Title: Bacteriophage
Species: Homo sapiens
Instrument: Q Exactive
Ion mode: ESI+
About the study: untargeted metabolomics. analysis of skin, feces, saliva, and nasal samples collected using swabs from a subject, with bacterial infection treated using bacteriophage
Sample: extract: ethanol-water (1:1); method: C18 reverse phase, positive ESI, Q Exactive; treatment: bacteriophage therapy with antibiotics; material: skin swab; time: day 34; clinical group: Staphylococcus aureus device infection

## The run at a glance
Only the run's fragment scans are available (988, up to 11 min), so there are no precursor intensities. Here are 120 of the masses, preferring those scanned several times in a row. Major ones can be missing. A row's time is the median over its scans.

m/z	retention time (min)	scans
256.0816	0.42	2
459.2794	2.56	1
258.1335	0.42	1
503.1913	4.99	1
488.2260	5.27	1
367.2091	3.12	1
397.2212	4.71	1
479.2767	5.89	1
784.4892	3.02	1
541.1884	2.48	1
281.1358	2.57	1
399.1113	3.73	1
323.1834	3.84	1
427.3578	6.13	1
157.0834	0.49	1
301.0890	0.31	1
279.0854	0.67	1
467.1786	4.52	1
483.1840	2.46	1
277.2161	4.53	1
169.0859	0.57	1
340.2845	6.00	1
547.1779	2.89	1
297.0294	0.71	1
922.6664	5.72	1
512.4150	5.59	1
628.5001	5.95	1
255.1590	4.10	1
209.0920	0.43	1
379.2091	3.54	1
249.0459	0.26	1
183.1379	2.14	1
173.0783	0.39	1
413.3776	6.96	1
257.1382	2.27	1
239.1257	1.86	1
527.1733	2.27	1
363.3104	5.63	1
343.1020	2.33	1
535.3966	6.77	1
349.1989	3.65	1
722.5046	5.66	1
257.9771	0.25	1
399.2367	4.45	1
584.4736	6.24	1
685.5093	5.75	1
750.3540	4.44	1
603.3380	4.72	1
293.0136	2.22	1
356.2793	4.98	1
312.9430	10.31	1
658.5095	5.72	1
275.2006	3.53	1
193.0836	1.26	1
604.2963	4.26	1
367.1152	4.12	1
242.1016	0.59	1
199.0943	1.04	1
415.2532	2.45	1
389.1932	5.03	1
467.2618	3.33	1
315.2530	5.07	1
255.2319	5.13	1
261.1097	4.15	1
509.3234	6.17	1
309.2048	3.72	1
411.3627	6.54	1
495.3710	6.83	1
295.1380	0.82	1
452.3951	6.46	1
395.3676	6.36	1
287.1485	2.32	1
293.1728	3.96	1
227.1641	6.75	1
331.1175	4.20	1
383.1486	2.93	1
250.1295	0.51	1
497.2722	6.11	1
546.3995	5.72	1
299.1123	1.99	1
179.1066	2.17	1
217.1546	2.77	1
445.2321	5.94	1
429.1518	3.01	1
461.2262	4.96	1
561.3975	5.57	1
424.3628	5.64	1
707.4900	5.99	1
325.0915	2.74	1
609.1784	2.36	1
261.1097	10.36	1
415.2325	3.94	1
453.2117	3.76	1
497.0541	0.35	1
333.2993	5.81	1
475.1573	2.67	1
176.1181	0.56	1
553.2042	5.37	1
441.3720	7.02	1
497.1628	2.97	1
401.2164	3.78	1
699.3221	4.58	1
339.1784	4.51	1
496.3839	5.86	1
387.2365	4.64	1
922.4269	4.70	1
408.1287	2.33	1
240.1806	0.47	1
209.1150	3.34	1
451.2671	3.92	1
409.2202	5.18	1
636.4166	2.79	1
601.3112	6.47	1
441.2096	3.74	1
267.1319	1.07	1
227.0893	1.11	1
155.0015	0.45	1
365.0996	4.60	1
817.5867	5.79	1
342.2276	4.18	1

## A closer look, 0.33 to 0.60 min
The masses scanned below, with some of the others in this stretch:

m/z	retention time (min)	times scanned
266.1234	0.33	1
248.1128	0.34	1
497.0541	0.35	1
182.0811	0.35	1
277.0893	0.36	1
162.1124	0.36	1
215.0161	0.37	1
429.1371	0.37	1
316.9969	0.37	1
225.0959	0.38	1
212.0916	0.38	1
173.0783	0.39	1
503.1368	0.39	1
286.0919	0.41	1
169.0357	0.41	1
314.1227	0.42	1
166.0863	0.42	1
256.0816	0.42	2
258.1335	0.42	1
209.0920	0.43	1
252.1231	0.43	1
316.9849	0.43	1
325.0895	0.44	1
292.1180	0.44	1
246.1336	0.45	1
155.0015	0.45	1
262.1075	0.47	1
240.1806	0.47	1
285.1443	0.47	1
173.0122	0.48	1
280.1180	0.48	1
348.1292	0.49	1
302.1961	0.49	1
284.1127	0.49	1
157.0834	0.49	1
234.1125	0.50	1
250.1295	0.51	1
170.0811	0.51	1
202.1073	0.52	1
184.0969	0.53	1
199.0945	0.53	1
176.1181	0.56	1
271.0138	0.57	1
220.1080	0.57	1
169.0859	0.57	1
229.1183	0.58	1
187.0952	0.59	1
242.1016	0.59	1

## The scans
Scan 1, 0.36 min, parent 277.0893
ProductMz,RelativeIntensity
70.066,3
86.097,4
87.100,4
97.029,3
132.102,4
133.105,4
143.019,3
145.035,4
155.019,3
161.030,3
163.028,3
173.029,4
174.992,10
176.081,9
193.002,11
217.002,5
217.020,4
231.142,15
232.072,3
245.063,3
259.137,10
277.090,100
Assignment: Losses from the precursor: CH4O to 245.063. By mass alone: 97.029 C5H5O2+, 86.097 C5H12N+, 70.066 C4H8N+. Often a marker: 86.097 (leucine or isoleucine immonium), 70.066 (proline immonium); isomers are possible.

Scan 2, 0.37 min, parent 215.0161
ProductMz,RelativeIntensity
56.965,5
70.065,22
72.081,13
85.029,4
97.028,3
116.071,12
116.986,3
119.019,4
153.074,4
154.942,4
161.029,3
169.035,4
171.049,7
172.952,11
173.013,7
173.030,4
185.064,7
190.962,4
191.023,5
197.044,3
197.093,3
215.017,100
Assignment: By mass alone: 85.029 C4H5O2+.

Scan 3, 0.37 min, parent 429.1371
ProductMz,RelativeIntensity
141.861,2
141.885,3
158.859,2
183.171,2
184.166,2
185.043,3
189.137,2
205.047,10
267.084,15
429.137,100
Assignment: Tentative composition C17H26NaO11+. A better scan would help confirm this.
Peaks:
- m/z 429.137 C17H26NaO11+ precursor
- m/z 267.084 C11H16NaO6+
- m/z 205.047 C9H10NaO4+
- m/z 185.043 C6H10NaO5+

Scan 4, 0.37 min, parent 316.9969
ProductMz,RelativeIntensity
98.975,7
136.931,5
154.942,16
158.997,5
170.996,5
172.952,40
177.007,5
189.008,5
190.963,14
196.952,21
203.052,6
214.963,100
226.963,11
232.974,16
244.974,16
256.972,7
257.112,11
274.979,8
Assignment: Reads as inorganic or metal-containing ion.

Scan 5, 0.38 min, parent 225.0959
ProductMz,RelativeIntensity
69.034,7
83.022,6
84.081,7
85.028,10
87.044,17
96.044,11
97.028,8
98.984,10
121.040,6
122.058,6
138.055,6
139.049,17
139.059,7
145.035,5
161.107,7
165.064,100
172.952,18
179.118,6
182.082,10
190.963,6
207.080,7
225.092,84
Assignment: By mass alone: 97.028 C5H5O2+, 96.044 C5H6NO+, 87.044 C4H7O2+, 85.028 C4H5O2+, 69.034 C4H5O+.

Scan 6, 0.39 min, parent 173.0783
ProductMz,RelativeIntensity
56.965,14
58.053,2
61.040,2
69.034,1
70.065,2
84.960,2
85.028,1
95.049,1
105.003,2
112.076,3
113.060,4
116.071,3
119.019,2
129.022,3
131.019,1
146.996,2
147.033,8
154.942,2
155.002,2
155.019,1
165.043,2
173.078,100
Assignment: By mass alone: 116.071 C5H10NO2+, 70.065 C4H8N+. Often a marker: 70.065 (proline immonium); isomers are possible.

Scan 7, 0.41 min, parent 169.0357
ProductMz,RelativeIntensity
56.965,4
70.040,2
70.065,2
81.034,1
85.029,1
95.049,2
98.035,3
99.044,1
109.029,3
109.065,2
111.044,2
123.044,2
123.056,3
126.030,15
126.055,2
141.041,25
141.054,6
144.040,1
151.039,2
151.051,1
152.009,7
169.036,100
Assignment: [M+H]+ of C5H4N4O3; best candidate, uncertain: Uric acid, O=c1[nH]c(=O)c2[nH]c(O)nc2[nH]1. A better scan would help confirm this.
Peaks:
- m/z 169.036 C5H5N4O3+ precursor
- m/z 141.041 C4H5N4O2+ loss of CO
- m/z 126.030 C4H4N3O2+ loss of HNCO
- m/z 98.035 C3H4N3O+ loss of C2HNO2
Ranked candidates for C5H4N4O3 [M+H]+:
- Uric acid, O=c1[nH]c(=O)c2[nH]c(O)nc2[nH]1 (54%)
- none of these (46%)

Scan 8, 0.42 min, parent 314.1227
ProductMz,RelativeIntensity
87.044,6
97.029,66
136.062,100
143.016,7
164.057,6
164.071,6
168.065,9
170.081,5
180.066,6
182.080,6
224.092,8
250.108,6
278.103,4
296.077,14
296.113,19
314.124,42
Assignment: Tentative composition C14H20NO7+. The call may need more than this one scan.

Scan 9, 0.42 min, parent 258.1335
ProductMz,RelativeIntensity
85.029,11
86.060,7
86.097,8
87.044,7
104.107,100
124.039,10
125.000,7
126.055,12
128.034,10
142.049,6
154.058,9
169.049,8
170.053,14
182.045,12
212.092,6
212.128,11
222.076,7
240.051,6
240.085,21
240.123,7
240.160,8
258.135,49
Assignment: The ion is C12H20NO5+. Likely class: Carboxylic acids and derivatives. A better scan would help confirm this.
Peaks:
- m/z 258.135 C12H20NO5+ precursor
- m/z 240.123 C12H18NO4+ loss of H2O
- m/z 212.128 C11H18NO3+ loss of CH2O2
- m/z 212.092 C10H14NO4+ loss of C2H6O
- m/z 169.049 C8H9O4+ loss of C4H11NO
- m/z 142.049 C6H8NO3+
- m/z 128.034 C5H6NO3+
- m/z 126.055 C6H8NO2+
- m/z 124.039 C6H6NO2+
- m/z 104.107 C5H14NO+
- m/z 87.044 C4H7O2+
- m/z 86.097 C5H12N+
- m/z 86.060 C4H8NO+
- m/z 85.029 C4H5O2+

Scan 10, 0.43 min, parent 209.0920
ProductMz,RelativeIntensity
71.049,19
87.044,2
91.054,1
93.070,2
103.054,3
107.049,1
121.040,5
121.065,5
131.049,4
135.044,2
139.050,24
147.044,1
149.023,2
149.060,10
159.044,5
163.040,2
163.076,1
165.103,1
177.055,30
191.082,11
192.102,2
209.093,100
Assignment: Ion C10H13N2O3+, likely [M+H]+ of C10H12N2O3; structure open.
Peaks:
- m/z 209.093 C10H13N2O3+ precursor
- m/z 191.082 C10H11N2O2+ loss of H2O
- m/z 165.103 C9H13N2O+ loss of CO2
- m/z 163.040 C9H7O3+ loss of CH6N2
- m/z 149.060 C9H9O2+ loss of CH4N2O
- m/z 149.023 C8H5O3+ loss of C2H8N2
- m/z 147.044 C9H7O2+ loss of CH6N2O
- m/z 139.050 C6H7N2O2+ loss of C4H6O
- m/z 135.044 C8H7O2+ loss of C2H6N2O
- m/z 131.049 C9H7O+ loss of CH6N2O2
- m/z 121.065 C8H9O+ loss of C2H4N2O2
- m/z 121.040 C6H5N2O+ loss of C4H8O2
- m/z 107.049 C7H7O+
- m/z 103.054 C8H7+
- m/z 93.070 C7H9+
- m/z 91.054 C7H7+
- m/z 87.044 C4H7O2+
- m/z 71.049 C4H7O+
Ranked candidates for C10H12N2O3 [M+H]+:
- 2-(butanoylamino)pyridine-3-carboxylic acid, CCCC(=O)Nc1ncccc1C(=O)O (45%)
- 2-(2-methylpropanoylamino)pyridine-3-carboxylic acid, CC(C)C(=O)Nc1ncccc1C(=O)O (17%)
- none of these (38%)

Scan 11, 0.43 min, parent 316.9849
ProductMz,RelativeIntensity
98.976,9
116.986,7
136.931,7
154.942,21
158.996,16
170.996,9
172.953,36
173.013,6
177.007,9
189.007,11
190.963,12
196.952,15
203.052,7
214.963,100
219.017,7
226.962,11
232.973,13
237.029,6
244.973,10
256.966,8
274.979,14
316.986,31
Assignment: Reads as inorganic or metal-containing ion.

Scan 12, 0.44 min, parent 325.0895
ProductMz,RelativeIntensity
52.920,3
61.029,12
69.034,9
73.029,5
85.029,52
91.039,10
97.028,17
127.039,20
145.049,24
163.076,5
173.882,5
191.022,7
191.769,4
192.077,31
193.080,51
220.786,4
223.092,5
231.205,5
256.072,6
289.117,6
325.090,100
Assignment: Tentative composition C13H18NaO8+. This ion alone may not settle the call.
Peaks:
- m/z 325.090 C13H18NaO8+ precursor
- m/z 163.076 C10H11O2+
- m/z 145.049 C6H9O4+
- m/z 127.039 C6H7O3+
- m/z 97.028 C5H5O2+
- m/z 91.039 C3H7O3+
- m/z 85.029 C4H5O2+
- m/z 73.029 C3H5O2+
- m/z 69.034 C4H5O+
- m/z 61.029 C2H5O2+

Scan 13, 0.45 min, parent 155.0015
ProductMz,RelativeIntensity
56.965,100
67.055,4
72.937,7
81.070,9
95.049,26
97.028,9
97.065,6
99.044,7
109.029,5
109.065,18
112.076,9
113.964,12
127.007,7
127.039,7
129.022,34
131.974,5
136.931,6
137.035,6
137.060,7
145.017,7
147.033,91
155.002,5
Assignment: Probably not a sample metabolite as such: calcium adduct ion, CaC5H7O3+.

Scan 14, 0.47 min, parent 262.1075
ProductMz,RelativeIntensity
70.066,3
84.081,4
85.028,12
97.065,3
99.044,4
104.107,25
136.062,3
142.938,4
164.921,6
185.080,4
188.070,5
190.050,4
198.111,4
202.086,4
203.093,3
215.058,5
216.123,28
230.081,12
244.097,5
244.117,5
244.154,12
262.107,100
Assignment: Tentative composition C14H16NO4+. A better scan would help confirm this.

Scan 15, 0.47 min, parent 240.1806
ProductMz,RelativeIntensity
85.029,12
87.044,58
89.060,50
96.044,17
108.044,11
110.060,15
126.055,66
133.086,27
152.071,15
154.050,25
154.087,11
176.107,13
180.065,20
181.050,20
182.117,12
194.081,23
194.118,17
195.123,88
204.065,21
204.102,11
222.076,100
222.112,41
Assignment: Tentative composition C10H26NO5+.

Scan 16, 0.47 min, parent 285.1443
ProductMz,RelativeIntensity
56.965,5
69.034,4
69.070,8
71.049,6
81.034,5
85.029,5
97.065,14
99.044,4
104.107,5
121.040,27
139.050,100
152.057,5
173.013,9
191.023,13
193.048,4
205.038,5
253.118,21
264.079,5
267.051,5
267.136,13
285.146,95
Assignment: C13H20N2O5, seen as [M+H]+; assigned to Palythene, CC=CNC1=C(OC)C(=NCC(=O)O)CC(O)(CO)C1. Likely class: Carboxylic acids and derivatives. A better scan would help confirm this.
Peaks:
- m/z 285.146 C13H21N2O5+ precursor
- m/z 253.118 C12H17N2O4+ loss of CH4O
- m/z 139.050 C6H7N2O2+
- m/z 121.040 C6H5N2O+
- m/z 104.107 C5H14NO+
- m/z 99.044 C5H7O2+
- m/z 97.065 C6H9O+
- m/z 85.029 C4H5O2+
- m/z 81.034 C5H5O+
- m/z 71.049 C4H7O+
- m/z 69.070 C5H9+
- m/z 69.034 C4H5O+
Ranked candidates for C13H20N2O5 [M+H]+:
- Palythene, CC=CNC1=C(OC)C(=NCC(=O)O)CC(O)(CO)C1 (91%)
- none of these (9%)

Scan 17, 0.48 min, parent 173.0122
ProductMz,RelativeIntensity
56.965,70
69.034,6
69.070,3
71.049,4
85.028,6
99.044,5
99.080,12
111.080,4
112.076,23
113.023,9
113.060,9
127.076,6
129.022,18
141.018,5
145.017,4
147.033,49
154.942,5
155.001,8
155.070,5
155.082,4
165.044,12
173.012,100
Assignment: Probably not a sample metabolite as such: calcium adduct ion, CaC5H9O4+.

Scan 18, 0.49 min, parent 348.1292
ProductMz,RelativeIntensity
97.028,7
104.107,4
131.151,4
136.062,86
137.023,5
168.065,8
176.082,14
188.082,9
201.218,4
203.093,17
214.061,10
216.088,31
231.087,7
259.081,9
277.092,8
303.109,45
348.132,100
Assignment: [M+H]+ of C15H17N5O5; best candidate, uncertain: Kinetin Riboside, OCC1OC(n2cnc3c(NCc4ccco4)ncnc32)C(O)C1O.
Peaks:
- m/z 348.132 C15H18N5O5+ precursor
- m/z 303.109 C14H15N4O4+ loss of CH3NO
- m/z 277.092 C12H13N4O4+ loss of C3H5NO
- m/z 231.087 C11H11N4O2+
- m/z 216.088 C10H10N5O+
- m/z 214.061 C11H8N3O2+
- m/z 203.093 C10H11N4O+
- m/z 188.082 C10H10N3O+
- m/z 176.082 C9H10N3O+
- m/z 168.065 C8H10NO3+
- m/z 137.023 C7H5O3+
- m/z 136.062 C5H6N5+
- m/z 97.028 C5H5O2+
Ranked candidates for C15H17N5O5 [M+H]+:
- Kinetin Riboside, OCC1OC(n2cnc3c(NCc4ccco4)ncnc32)C(O)C1O (66%)
- none of these (34%)

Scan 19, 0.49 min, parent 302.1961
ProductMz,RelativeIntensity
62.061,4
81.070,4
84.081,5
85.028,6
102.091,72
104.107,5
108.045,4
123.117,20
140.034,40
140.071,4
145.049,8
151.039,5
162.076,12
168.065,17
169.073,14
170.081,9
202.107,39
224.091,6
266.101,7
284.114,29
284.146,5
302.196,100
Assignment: [M+H]+ of C15H27NO5; best candidate, uncertain: CC1(C)CC(O)CC(C)(C)N1CCOC(=O)CCC(=O)O. A better scan would help confirm this.
Peaks:
- m/z 302.196 C15H28NO5+ precursor
- m/z 202.107 C9H16NO4+
- m/z 170.081 C8H12NO3+
- m/z 169.073 C8H11NO3+•
- m/z 162.076 C6H12NO4+
- m/z 151.039 C8H7O3+
- m/z 145.049 C6H9O4+
- m/z 140.071 C7H10NO2+
- m/z 140.034 C6H6NO3+
- m/z 123.117 C9H15+
- m/z 108.045 C6H6NO+
- m/z 104.107 C5H14NO+
- m/z 102.091 C5H12NO+
- m/z 85.028 C4H5O2+
- m/z 84.081 C5H10N+
- m/z 81.070 C6H9+
- m/z 62.061 C2H8NO+
Ranked candidates for C15H27NO5 [M+H]+:
- CC1(C)CC(O)CC(C)(C)N1CCOC(=O)CCC(=O)O (69%)
- none of these (31%)

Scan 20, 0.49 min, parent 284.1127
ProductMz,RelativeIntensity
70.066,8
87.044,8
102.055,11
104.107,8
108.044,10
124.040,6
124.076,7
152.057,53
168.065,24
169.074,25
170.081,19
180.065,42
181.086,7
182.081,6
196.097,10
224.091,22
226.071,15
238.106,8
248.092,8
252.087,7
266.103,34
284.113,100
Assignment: Ion C13H18NO6+, likely [M+H]+ of C13H17NO6; structure open. Likely class: Carboxylic acids and derivatives.
Peaks:
- m/z 284.113 C13H18NO6+ precursor
- m/z 266.103 C13H16NO5+ loss of H2O
- m/z 252.087 C12H14NO5+ loss of CH4O
- m/z 248.092 C13H14NO4+ loss of 2 H2O
- m/z 226.071 C10H12NO5+ loss of C3H6O
- m/z 224.091 C11H14NO4+ loss of C2H4O2
- m/z 196.097 C10H14NO3+ loss of C3H4O3
- m/z 182.081 C9H12NO3+
- m/z 181.086 C10H13O3+
- m/z 180.065 C9H10NO3+
- m/z 170.081 C8H12NO3+
- m/z 169.074 C8H11NO3+•
- m/z 168.065 C8H10NO3+
- m/z 124.076 C7H10NO+
- m/z 124.040 C6H6NO2+
- m/z 108.044 C6H6NO+
- m/z 104.107 C5H14NO+
- m/z 102.055 C4H8NO2+
- m/z 87.044 C4H7O2+
- m/z 70.066 C4H8N+

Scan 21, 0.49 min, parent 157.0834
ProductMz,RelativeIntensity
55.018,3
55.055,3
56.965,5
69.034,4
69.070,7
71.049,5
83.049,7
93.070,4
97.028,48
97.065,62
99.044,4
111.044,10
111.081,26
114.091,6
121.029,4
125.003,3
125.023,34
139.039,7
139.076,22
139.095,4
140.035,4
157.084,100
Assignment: By mass alone: 111.044 C6H7O2+, 99.044 C5H7O2+, 97.028 C5H5O2+, 83.049 C5H7O+.

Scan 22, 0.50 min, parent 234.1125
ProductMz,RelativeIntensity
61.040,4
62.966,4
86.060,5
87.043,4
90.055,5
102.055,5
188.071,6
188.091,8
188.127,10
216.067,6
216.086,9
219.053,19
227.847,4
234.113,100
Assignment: Tentative composition C13H16NO3+. This ion alone may not settle the call.

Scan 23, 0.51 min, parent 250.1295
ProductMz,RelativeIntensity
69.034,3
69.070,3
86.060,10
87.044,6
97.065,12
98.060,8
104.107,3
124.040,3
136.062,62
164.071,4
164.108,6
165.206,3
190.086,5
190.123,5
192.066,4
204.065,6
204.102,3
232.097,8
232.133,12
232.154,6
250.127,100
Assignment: By mass alone: 136.062 C5H6N5+, 98.060 C5H8NO+, 97.065 C6H9O+, 87.044 C4H7O2+, 86.060 C4H8NO+. Often a marker: 136.062 (protonated adenine); isomers are possible. Ranked ion formulas (unconfirmed): C11H16N5O2+, score 0.47.

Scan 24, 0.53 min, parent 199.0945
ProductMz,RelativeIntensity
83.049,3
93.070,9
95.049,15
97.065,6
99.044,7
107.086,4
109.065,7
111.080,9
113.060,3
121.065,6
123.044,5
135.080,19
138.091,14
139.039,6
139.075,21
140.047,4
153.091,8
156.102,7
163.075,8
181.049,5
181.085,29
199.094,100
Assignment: Tentative composition C8H16NaO4+. This ion alone may not settle the call.

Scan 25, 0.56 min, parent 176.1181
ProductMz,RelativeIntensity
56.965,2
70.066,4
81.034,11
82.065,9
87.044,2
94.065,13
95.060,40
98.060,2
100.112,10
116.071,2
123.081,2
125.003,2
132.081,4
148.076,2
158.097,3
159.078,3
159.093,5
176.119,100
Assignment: Ion C10H14N3+, likely [M+H]+ of C10H13N3; structure open.
Peaks:
- m/z 176.119 C10H14N3+ precursor
- m/z 132.081 C9H10N+ loss of CH4N2
- m/z 95.060 C5H7N2+ loss of C5H7N
- m/z 94.065 C6H8N+ loss of C4H6N2
- m/z 82.065 C5H8N+ loss of C5H6N2
- m/z 70.066 C4H8N+

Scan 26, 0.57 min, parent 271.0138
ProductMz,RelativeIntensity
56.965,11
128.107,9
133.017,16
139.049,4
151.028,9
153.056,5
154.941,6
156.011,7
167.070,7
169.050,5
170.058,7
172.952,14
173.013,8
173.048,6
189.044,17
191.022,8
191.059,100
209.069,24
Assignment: Unknown.

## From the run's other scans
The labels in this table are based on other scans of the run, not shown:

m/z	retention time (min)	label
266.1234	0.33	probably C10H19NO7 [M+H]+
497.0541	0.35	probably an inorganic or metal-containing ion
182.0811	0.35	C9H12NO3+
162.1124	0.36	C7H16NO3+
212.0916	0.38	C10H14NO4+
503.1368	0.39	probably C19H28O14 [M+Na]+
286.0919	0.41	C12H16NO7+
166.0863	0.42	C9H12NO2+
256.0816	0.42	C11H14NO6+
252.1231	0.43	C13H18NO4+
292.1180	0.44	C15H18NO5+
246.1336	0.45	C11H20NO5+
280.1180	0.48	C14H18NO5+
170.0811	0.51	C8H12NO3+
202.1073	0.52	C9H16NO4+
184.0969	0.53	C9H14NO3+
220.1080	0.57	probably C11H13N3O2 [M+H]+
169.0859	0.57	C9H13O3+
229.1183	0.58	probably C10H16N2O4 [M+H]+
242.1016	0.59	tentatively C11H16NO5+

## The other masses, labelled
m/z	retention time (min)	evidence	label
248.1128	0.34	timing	probably [M+H-H2O]+ of the molecule that gives 266.1234 (C10H19NO7)
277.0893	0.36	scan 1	unassigned
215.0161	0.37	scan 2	unassigned
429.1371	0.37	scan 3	tentatively C17H26NaO11+
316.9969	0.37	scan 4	probably an inorganic or metal-containing ion
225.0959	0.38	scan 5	unassigned
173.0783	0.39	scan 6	unassigned
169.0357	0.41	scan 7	tentatively Uric acid, C5H4N4O3 [M+H]+
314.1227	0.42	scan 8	tentatively C14H20NO7+
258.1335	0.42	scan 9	probably C12H20NO5+
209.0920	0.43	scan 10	probably C10H12N2O3 [M+H]+
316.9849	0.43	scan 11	probably an inorganic or metal-containing ion
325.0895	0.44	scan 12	tentatively C13H18NaO8+
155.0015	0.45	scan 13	probably a calcium adduct ion
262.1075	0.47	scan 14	tentatively C14H16NO4+
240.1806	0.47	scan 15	tentatively C10H26NO5+
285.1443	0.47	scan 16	likely Palythene, C13H20N2O5 [M+H]+
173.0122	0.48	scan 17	probably a calcium adduct ion
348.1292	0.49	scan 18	tentatively Kinetin Riboside, C15H17N5O5 [M+H]+
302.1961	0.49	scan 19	tentatively CC1(C)CC(O)CC(C)(C)N1CCOC(=O)CCC(=O)O, C15H27NO5 [M+H]+, usually a lab contaminant
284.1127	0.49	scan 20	probably C13H17NO6 [M+H]+
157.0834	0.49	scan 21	unassigned
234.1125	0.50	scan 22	tentatively C13H16NO3+
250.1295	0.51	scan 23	unassigned
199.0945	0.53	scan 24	tentatively C8H16NaO4+
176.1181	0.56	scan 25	probably C10H13N3 [M+H]+
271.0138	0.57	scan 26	unassigned
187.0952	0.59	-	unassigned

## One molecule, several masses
- At 0.33 min, 2 masses probably come from one molecule, C10H19NO7: 266.1234 [M+H]+ and 248.1128 [M+H-H2O]+.